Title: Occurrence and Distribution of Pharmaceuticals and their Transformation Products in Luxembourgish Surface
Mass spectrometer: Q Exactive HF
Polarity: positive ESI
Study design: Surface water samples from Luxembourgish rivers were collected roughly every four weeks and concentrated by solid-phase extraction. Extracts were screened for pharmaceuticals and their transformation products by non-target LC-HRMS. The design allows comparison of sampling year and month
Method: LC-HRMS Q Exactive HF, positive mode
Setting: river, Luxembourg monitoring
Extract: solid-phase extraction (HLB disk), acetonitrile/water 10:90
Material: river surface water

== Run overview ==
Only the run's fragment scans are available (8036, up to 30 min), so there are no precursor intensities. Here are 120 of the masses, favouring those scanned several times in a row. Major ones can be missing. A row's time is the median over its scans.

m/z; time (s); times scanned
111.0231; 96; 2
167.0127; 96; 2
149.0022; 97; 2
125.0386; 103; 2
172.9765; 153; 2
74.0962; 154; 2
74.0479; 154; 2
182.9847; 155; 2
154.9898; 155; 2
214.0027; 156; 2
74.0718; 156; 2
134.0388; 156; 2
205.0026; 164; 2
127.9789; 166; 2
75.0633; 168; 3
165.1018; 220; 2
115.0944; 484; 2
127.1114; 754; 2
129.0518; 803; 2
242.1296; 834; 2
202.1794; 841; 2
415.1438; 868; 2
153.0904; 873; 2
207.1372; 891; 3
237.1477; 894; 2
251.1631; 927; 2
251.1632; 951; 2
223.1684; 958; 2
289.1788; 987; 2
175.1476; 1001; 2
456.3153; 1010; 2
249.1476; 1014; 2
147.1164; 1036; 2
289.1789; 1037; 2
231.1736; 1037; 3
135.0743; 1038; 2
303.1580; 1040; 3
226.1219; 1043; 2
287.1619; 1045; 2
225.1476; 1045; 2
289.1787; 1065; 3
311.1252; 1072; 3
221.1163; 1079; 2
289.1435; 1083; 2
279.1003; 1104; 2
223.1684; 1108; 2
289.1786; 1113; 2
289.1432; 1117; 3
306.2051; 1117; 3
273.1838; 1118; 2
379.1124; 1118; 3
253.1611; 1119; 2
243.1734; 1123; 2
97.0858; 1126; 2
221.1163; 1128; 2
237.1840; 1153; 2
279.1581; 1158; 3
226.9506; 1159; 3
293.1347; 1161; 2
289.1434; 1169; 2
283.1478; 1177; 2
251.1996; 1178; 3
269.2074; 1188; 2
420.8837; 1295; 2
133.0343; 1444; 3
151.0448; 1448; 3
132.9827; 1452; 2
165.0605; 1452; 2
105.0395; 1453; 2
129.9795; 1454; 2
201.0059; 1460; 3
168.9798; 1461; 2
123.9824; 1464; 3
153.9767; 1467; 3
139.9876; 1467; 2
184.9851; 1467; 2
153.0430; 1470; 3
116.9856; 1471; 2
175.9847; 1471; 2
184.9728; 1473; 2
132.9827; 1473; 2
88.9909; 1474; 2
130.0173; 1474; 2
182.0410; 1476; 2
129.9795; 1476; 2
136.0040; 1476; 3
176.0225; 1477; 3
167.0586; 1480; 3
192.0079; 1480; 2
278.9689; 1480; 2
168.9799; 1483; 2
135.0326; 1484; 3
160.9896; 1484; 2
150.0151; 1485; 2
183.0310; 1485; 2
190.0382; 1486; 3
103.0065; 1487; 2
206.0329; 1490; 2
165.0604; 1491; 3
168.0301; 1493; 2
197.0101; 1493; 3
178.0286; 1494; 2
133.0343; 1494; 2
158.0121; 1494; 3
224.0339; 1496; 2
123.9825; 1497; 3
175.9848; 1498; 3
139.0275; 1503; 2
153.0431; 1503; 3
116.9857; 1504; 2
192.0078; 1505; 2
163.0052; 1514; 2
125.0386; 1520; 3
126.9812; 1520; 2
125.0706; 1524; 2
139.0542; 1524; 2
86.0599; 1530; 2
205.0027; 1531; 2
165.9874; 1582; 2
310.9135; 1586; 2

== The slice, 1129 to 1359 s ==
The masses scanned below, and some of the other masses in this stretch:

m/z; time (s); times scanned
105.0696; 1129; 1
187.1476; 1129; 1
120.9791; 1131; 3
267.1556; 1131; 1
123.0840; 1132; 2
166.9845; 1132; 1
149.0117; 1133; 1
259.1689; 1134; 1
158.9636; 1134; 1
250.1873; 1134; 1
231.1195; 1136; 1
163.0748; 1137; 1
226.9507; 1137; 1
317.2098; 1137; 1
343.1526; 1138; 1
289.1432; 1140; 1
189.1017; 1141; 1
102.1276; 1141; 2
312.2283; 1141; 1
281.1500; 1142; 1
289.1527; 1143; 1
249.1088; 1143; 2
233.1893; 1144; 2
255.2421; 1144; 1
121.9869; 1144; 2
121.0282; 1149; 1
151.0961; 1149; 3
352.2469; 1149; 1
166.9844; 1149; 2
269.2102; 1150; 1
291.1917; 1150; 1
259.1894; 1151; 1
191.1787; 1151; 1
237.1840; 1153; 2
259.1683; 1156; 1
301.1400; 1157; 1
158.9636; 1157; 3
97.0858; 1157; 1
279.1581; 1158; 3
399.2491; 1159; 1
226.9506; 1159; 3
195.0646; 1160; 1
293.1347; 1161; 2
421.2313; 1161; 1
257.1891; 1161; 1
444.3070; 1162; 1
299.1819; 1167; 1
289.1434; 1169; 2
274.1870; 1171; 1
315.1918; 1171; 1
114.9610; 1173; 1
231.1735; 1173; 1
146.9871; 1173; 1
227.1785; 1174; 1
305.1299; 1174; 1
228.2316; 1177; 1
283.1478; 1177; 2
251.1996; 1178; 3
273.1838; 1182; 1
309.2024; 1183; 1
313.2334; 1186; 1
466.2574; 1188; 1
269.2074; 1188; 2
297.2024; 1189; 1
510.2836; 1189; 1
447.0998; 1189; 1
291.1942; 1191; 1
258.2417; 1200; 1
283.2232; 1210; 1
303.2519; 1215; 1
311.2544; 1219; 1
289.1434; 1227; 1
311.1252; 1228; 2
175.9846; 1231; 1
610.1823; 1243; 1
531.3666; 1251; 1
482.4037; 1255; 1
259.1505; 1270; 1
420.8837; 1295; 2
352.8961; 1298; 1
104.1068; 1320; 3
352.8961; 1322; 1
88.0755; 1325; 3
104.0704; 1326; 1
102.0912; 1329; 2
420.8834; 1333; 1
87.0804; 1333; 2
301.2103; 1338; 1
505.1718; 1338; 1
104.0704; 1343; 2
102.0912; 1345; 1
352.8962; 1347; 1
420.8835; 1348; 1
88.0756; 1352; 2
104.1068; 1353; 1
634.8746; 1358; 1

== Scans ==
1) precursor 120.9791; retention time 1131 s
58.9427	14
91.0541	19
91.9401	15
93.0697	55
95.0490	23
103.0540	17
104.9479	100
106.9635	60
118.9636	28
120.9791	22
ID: Probably not a sample metabolite as such: nickel adduct ion, NiC2H7O2+. Confidence 0.88.

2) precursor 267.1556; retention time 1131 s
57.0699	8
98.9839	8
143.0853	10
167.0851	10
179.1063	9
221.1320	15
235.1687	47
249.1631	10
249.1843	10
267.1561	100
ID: Ion formula probably C13H24NaO4+. Another ion of the same compound would help confirm this.

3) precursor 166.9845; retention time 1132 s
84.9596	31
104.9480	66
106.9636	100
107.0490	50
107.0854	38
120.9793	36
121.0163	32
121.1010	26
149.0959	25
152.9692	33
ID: Probably not a sample metabolite as such: nickel adduct ion, NiC3H9O4+. Confidence 0.57.

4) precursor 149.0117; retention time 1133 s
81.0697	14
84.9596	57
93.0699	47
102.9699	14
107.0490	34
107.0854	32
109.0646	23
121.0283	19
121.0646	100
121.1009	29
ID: Losses from the precursor: C2H6O to 102.9699. No formula scored well. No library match.

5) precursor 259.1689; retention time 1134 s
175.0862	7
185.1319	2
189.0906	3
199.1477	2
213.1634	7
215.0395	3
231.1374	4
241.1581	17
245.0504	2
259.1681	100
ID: The ion is C17H23O2+. Confidence 0.95.
Annotated peaks: 185.1319 = C14H17+ (C3H6O2 lost); 189.0906 = C12H13O2+ (C5H10 lost); 199.1477 = C15H19+ (C2H4O2 lost); 213.1634 = C16H21+ (CH2O2 lost); 231.1374 = C15H19O2+ (C2H4 lost); 241.1581 = C17H21O+ (H2O lost); 259.1681 = C17H23O2+ precursor

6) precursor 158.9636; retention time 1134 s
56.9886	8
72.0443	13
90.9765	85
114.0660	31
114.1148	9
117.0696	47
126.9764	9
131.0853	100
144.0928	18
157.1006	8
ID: Likely salt cluster ion. This scan alone may not settle the call. Confidence 0.78.

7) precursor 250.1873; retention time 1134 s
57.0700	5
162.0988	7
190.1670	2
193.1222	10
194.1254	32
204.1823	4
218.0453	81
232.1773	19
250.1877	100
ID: Losses from the precursor: H2O to 232.1773, C4H8 to 194.1254. By mass alone: 57.0700 C4H9+. No formula scored well. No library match.

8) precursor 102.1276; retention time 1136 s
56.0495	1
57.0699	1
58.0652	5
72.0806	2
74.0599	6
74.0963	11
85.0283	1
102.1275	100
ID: [M+H]+ of C6H15N; best candidate, uncertain: Triethylamine, CCN(CC)CC. Confidence 0.55.
Annotated peaks: 57.0699 = C4H9+ (C2H7N lost); 58.0652 = C3H8N+ (C3H8 lost); 72.0806 = C4H10N+ (C2H6 lost); 74.0963 = C4H12N+ (C2H4 lost); 102.1275 = C6H16N+ precursor
Possible structures for C6H15N [M+H]+ (probability): 0.55 Triethylamine, CCN(CC)CC; 0.45 other

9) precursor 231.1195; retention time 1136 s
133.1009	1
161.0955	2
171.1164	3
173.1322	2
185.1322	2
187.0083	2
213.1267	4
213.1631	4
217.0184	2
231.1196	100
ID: By mass alone: 173.1322 C13H17+, 171.1164 C13H15+, 133.1009 C10H13+. No formula scored well. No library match.

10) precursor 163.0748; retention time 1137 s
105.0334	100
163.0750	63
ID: The ion is C10H11O2+. Confidence 1.00.
Annotated peaks: 105.0334 = C7H5O+ (C3H6O lost); 163.0750 = C10H11O2+ precursor
Possible structures for C10H10O2 [M+H]+ (probability): 0.48 Benzoylacetone, CC(=O)CC(=O)c1ccccc1; 0.10 Allyl benzoate, C=CCOC(=O)c1ccccc1; 0.42 other

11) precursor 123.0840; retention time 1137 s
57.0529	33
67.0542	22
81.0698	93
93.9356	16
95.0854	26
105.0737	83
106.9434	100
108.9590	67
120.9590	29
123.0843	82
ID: Likely inorganic or metal-containing ion. This scan alone may not settle the call. Confidence 0.78.

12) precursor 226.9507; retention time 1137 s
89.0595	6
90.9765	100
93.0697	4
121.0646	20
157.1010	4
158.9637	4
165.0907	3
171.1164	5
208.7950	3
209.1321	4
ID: Likely salt cluster ion. Confidence 0.97.

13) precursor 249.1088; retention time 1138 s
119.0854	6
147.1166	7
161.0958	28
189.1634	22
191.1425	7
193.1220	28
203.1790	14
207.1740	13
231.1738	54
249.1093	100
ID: By mass alone: 147.1166 C11H15+, 119.0854 C9H11+. No formula scored well. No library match.

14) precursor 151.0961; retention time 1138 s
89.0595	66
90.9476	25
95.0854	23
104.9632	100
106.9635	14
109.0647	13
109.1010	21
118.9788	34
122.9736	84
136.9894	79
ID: C6H15O4+; most likely C6H14O4 as [M+H]+. No structure assigned. Much of the strong signal is not assigned to this ion.

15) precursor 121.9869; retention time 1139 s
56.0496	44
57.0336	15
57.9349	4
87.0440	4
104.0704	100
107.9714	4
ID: Likely inorganic or metal-containing ion. This scan alone may not settle the call. Confidence 0.78.

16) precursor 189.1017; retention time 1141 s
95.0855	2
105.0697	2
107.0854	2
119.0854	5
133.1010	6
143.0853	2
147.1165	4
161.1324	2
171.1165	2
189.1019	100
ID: Ion formula probably C11H13N2O+. Confidence 0.79.
Annotated peaks: 95.0855 = C7H11+ (C4H2N2O lost); 105.0697 = C8H9+ (C3H4N2O lost); 107.0854 = C8H11+ (C3H2N2O lost); 119.0854 = C9H11+ (C2H2N2O lost); 133.1010 = C10H13+ (CN2O lost); 189.1019 = C11H13N2O+ precursor
Possible structures for C11H12N2O [M+H]+ (probability): 0.20 Antipyrine, Cc1cc(=O)n(-c2ccccc2)n1C; 0.80 other

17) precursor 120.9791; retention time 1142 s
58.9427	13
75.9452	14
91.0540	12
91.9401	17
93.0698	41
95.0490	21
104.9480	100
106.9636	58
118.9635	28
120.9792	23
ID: Likely inorganic or metal-containing ion. Confidence 0.80.

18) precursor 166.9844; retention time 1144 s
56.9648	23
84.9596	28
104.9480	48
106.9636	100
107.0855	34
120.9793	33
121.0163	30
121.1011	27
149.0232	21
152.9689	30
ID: Probably not a sample metabolite as such: nickel adduct ion, NiC3H9O4+. Confidence 0.69.

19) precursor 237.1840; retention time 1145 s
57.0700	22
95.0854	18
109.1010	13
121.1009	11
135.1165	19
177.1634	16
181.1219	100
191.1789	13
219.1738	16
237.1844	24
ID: C15H25O2+; most likely C15H24O2 as [M+H]+. No structure assigned. Confidence 0.76.
Annotated peaks: 57.0700 = C4H9+; 95.0854 = C7H11+; 109.1010 = C8H13+; 121.1009 = C9H13+; 135.1165 = C10H15+; 177.1634 = C13H21+ (C2H4O2 lost); 181.1219 = C11H17O2+ (C4H8 lost); 191.1789 = C14H23+ (CH2O2 lost); 219.1738 = C15H23O+ (H2O lost); 237.1844 = C15H25O2+ precursor

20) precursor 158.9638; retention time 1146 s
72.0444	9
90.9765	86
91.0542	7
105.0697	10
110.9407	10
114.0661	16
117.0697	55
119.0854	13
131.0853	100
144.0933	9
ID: Likely salt cluster ion. This scan alone may not settle the call. Confidence 0.78.

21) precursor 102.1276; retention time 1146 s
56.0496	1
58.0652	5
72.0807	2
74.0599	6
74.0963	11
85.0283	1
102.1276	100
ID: [M+H]+ of C6H15N, probably Triethylamine, CCN(CC)CC. Confidence 0.75.
Annotated peaks: 58.0652 = C3H8N+ (C3H8 lost); 72.0807 = C4H10N+ (C2H6 lost); 74.0963 = C4H12N+ (C2H4 lost); 102.1276 = C6H16N+ precursor
Possible structures for C6H15N [M+H]+ (probability): 0.75 Triethylamine, CCN(CC)CC; 0.25 other

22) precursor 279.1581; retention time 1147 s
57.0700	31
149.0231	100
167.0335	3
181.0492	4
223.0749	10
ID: [M+H]+ of C16H22O4; a weak lead is Dibutyl phthalate, CCCCOC(=O)c1ccccc1C(=O)OCCCC or something close to it. Confidence 0.54.
Annotated peaks: 57.0700 = C4H9+; 149.0231 = C8H5O3+; 181.0492 = C9H9O4+ (C7H14 lost)

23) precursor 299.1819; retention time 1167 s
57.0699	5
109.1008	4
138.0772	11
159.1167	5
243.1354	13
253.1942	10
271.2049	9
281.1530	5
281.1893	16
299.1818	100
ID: By mass alone: 159.1167 C12H15+, 138.0772 C5H8N5+, 109.1008 C8H13+, 57.0699 C4H9+. No formula scored well. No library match.

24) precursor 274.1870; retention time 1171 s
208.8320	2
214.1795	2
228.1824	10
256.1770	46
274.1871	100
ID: Ion formula probably C18H25O2+. What was isolated is the M+1 isotope of that ion.

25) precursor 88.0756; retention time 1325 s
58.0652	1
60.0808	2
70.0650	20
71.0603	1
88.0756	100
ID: C4H10NO+; most likely C4H9NO as [M+H]+. No structure assigned. Confidence 0.98.
Annotated peaks: 60.0808 = C3H10N+ (CO lost); 70.0650 = C4H8N+ (H2O lost); 88.0756 = C4H10NO+ precursor
Possible structures for C4H9NO [M+H]+ (probability): 0.32 Morpholine, C1COCCN1; 0.09 2-(1-Aziridinyl)ethanol, OCCN1CC1; 0.04 Dimethylacetamide, CC(=O)N(C)C; 0.55 other

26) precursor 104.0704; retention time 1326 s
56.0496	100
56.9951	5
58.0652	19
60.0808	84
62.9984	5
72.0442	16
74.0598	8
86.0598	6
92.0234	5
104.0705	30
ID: The ion is C4H10NO2+. Confidence 1.00.
Annotated peaks: 56.0496 = C3H6N+ (CH4O2 lost); 58.0652 = C3H8N+ (CH2O2 lost); 60.0808 = C3H10N+ (CO2 lost); 72.0442 = C3H6NO+ (CH4O lost); 74.0598 = C3H8NO+ (CH2O lost); 86.0598 = C4H8NO+ (H2O lost); 104.0705 = C4H10NO2+ precursor

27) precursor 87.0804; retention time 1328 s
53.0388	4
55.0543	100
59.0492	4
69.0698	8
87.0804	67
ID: C5H11O+; most likely C5H10O as [M+H]+. No structure assigned. Confidence 1.00. Class: Organooxygen compounds.
Annotated peaks: 53.0388 = C4H5+; 55.0543 = C4H7+ (CH4O lost); 69.0698 = C5H9+ (H2O lost); 87.0804 = C5H11O+ precursor
Possible structures for C5H10O [M+H]+ (probability): 0.06 Pentanal, CCCCC=O; 0.05 2-Pentanone, CCCC(C)=O; 0.05 Isovaleraldehyde, CC(C)CC=O; 0.84 other

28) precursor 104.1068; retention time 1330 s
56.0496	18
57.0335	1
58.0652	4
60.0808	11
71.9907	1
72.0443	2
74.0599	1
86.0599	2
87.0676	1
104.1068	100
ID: Best structure, with high confidence: Choline, C[N+](C)(C)CCO (C5H14NO, [M]+). Confidence 0.96.
Annotated peaks: 56.0496 = C3H6N+; 57.0335 = C3H5O+; 58.0652 = C3H8N+ dimethyliminium; 60.0808 = C3H10N+ protonated trimethylamine; 74.0599 = C3H8NO+ (C2H6 lost); 104.1068 = C5H14NO+ precursor
Possible structures for C5H14NO [M]+ (probability): 0.96 Choline, C[N+](C)(C)CCO; 0.04 other

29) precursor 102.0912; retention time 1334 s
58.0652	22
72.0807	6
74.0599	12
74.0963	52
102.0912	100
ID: The ion is C5H12NO+. Confidence 0.94.
Annotated peaks: 58.0652 = C3H8N+ (C2H4O lost); 72.0807 = C4H10N+ (CH2O lost); 74.0599 = C3H8NO+ (C2H4 lost); 74.0963 = C4H12N+ (CO lost); 102.0912 = C5H12NO+ precursor

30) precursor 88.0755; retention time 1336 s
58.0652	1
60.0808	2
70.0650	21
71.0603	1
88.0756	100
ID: C4H10NO+; most likely C4H9NO as [M+H]+. No structure assigned. Confidence 0.98.
Annotated peaks: 60.0808 = C3H10N+ (CO lost); 70.0650 = C4H8N+ (H2O lost); 88.0756 = C4H10NO+ precursor
Possible structures for C4H9NO [M+H]+ (probability): 0.32 Morpholine, C1COCCN1; 0.09 2-(1-Aziridinyl)ethanol, OCCN1CC1; 0.04 Dimethylacetamide, CC(=O)N(C)C; 0.55 other

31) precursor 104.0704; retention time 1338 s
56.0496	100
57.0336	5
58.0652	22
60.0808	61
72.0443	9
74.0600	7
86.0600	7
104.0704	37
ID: The ion is C4H10NO2+. Confidence 1.00.
Annotated peaks: 56.0496 = C3H6N+ (CH4O2 lost); 57.0336 = C3H5O+ (CH5NO lost); 58.0652 = C3H8N+ (CH2O2 lost); 60.0808 = C3H10N+ (CO2 lost); 72.0443 = C3H6NO+ (CH4O lost); 74.0600 = C3H8NO+ (CH2O lost); 86.0600 = C4H8NO+ (H2O lost); 104.0704 = C4H10NO2+ precursor

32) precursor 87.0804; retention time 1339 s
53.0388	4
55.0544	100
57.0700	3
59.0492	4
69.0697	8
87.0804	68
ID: C5H11O+; most likely C5H10O as [M+H]+. No structure assigned. Confidence 1.00.
Annotated peaks: 53.0388 = C4H5+; 55.0544 = C4H7+ (CH4O lost); 69.0697 = C5H9+ (H2O lost); 87.0804 = C5H11O+ precursor
Possible structures for C5H10O [M+H]+ (probability): 0.06 Pentanal, CCCCC=O; 0.05 2-Pentanone, CCCC(C)=O; 0.05 Isovaleraldehyde, CC(C)CC=O; 0.84 other

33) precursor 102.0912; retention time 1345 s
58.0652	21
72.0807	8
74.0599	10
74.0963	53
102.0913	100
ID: The ion is C5H12NO+. Confidence 0.94.
Annotated peaks: 58.0652 = C3H8N+ (C2H4O lost); 72.0807 = C4H10N+ (CH2O lost); 74.0599 = C3H8NO+ (C2H4 lost); 74.0963 = C4H12N+ (CO lost); 102.0913 = C5H12NO+ precursor

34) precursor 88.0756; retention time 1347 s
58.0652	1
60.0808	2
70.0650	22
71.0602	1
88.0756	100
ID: C4H10NO+; most likely C4H9NO as [M+H]+. No structure assigned. Confidence 0.98.
Annotated peaks: 60.0808 = C3H10N+ (CO lost); 70.0650 = C4H8N+ (H2O lost); 88.0756 = C4H10NO+ precursor
Possible structures for C4H9NO [M+H]+ (probability): 0.32 Morpholine, C1COCCN1; 0.09 2-(1-Aziridinyl)ethanol, OCCN1CC1; 0.04 Dimethylacetamide, CC(=O)N(C)C; 0.55 other

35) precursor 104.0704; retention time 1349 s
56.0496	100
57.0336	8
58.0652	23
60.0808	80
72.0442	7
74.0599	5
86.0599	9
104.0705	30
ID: The ion is C4H10NO2+. Confidence 1.00.
Annotated peaks: 56.0496 = C3H6N+ (CH4O2 lost); 57.0336 = C3H5O+ (CH5NO lost); 58.0652 = C3H8N+ (CH2O2 lost); 60.0808 = C3H10N+ (CO2 lost); 72.0442 = C3H6NO+ (CH4O lost); 74.0599 = C3H8NO+ (CH2O lost); 86.0599 = C4H8NO+ (H2O lost); 104.0705 = C4H10NO2+ precursor

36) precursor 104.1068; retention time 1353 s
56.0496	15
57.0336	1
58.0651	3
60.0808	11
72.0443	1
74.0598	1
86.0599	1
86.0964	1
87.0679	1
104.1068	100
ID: Best structure, with high confidence: Choline, C[N+](C)(C)CCO (C5H14NO, [M]+). Confidence 0.96.
Annotated peaks: 56.0496 = C3H6N+; 57.0336 = C3H5O+; 58.0651 = C3H8N+ dimethyliminium; 60.0808 = C3H10N+ protonated trimethylamine; 74.0598 = C3H8NO+ (C2H6 lost); 86.0964 = C5H12N+ (H2O lost); 104.1068 = C5H14NO+ precursor
Possible structures for C5H14NO [M]+ (probability): 0.96 Choline, C[N+](C)(C)CCO; 0.04 other

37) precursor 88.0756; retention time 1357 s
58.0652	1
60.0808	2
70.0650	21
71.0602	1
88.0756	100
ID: C4H10NO+; most likely C4H9NO as [M+H]+. No structure assigned. Confidence 0.98.
Annotated peaks: 60.0808 = C3H10N+ (CO lost); 70.0650 = C4H8N+ (H2O lost); 88.0756 = C4H10NO+ precursor
Possible structures for C4H9NO [M+H]+ (probability): 0.32 Morpholine, C1COCCN1; 0.09 2-(1-Aziridinyl)ethanol, OCCN1CC1; 0.04 Dimethylacetamide, CC(=O)N(C)C; 0.55 other

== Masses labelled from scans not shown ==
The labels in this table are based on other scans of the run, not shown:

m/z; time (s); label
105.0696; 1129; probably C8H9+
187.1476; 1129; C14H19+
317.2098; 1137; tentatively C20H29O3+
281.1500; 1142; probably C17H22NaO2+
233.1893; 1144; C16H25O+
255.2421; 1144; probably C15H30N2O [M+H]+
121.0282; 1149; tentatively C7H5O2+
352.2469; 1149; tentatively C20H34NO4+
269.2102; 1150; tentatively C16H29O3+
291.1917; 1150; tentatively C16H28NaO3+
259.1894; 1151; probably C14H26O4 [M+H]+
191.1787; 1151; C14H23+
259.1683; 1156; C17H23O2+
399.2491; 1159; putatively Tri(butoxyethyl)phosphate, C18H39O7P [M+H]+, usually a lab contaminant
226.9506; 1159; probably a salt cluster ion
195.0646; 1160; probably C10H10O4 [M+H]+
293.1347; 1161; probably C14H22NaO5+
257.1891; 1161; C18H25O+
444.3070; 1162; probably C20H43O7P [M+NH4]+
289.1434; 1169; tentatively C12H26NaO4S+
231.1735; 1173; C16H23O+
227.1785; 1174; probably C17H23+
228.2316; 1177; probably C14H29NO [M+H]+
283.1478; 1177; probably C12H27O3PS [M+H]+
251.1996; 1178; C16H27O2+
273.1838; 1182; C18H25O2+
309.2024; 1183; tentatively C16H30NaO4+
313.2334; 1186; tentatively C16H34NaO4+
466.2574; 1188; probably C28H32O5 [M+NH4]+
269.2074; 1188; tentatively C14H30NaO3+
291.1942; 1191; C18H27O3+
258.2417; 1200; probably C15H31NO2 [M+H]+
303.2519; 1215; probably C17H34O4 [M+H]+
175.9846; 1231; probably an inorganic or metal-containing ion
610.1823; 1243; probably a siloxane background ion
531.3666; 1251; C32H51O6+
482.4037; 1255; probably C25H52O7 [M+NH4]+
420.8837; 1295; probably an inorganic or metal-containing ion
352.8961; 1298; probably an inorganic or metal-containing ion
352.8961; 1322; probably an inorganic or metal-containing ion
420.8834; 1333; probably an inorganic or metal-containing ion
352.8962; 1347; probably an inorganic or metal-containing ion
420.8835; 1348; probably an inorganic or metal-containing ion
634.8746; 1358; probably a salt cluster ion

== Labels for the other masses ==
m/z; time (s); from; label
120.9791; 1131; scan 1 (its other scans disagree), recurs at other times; probably a nickel adduct ion (perhaps background, or a peak's tail)
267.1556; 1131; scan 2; tentatively C13H24NaO4+
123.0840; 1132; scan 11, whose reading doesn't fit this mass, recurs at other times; unlabelled (perhaps background, or a peak's tail)
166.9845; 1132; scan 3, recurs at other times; probably a nickel adduct ion (perhaps background, or a peak's tail)
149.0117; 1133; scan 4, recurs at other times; unlabelled (perhaps background, or a peak's tail)
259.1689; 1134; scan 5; C17H23O2+
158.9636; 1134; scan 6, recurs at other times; probably a salt cluster ion (perhaps background, or a peak's tail)
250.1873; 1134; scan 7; unlabelled
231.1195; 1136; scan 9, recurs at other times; unlabelled (perhaps background, or a peak's tail)
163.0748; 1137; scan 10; C10H11O2+
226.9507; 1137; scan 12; probably a salt cluster ion
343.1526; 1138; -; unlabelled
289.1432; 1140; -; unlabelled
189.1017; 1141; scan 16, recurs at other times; tentatively C11H13N2O+ (perhaps background, or a peak's tail)
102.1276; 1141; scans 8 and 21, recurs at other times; likely Triethylamine, C6H15N [M+H]+, usually a lab contaminant (perhaps background, or a peak's tail)
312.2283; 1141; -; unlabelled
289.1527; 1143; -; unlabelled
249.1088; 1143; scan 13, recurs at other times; unlabelled (perhaps background, or a peak's tail)
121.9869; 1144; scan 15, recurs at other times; probably an inorganic or metal-containing ion (perhaps background, or a peak's tail)
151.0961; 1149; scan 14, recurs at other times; probably C6H14O4 [M+H]+ (the spectrum may be mixed) (perhaps background, or a peak's tail)
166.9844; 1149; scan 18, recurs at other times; probably a nickel adduct ion (perhaps background, or a peak's tail)
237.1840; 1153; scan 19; probably C15H24O2 [M+H]+
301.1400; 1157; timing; probably [M+Na]+ of the molecule that gives 279.1581 (tentatively Dibutyl phthalate or an isomer), usually a lab contaminant
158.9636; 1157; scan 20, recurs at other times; probably a salt cluster ion (perhaps background, or a peak's tail)
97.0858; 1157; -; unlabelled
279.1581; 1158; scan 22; tentatively Dibutyl phthalate or an isomer, C16H22O4 [M+H]+, usually a lab contaminant
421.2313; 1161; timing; probably [M+Na]+ of the molecule that gives 399.2491 (putatively Tri(butoxyethyl)phosphate), usually a lab contaminant
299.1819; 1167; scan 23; unlabelled
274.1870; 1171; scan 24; perhaps an isotope peak of C18H25O2+
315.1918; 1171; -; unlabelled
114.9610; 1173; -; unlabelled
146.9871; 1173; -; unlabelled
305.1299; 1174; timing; probably [M+Na]+ of the molecule that gives 283.1478 (C12H27O3PS)
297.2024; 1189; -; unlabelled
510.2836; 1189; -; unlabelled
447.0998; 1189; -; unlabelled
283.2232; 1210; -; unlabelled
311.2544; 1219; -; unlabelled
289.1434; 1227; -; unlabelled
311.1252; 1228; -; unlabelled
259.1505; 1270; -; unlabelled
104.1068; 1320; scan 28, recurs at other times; Choline, C5H14NO [M]+ (perhaps background, or a peak's tail)
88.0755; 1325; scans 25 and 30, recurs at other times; probably C4H9NO [M+H]+ (perhaps background, or a peak's tail)
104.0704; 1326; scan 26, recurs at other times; C4H10NO2+ (perhaps background, or a peak's tail)
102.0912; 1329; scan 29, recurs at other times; C5H12NO+ (perhaps background, or a peak's tail)
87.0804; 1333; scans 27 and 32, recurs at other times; probably C5H10O [M+H]+ (perhaps background, or a peak's tail)
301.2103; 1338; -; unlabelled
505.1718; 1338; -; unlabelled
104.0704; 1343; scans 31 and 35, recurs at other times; C4H10NO2+ (perhaps background, or a peak's tail)
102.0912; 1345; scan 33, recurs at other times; C5H12NO+ (perhaps background, or a peak's tail)
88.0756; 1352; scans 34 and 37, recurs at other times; probably C4H9NO [M+H]+ (perhaps background, or a peak's tail)
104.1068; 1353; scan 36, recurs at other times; Choline, C5H14NO [M]+ (perhaps background, or a peak's tail)

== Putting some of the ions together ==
- At 1158 s, 2 masses probably come from one molecule, tentatively Dibutyl phthalate or an isomer (C16H22O4), usually a lab contaminant: 279.1581 [M+H]+ and 301.1400 [M+Na]+.
- At 1159 s, 2 masses probably come from one molecule, putatively Tri(butoxyethyl)phosphate (C18H39O7P), usually a lab contaminant: 399.2491 [M+H]+ and 421.2313 [M+Na]+.
- At 1177 s, 2 masses probably come from one molecule, C12H27O3PS: 283.1478 [M+H]+ and 305.1299 [M+Na]+.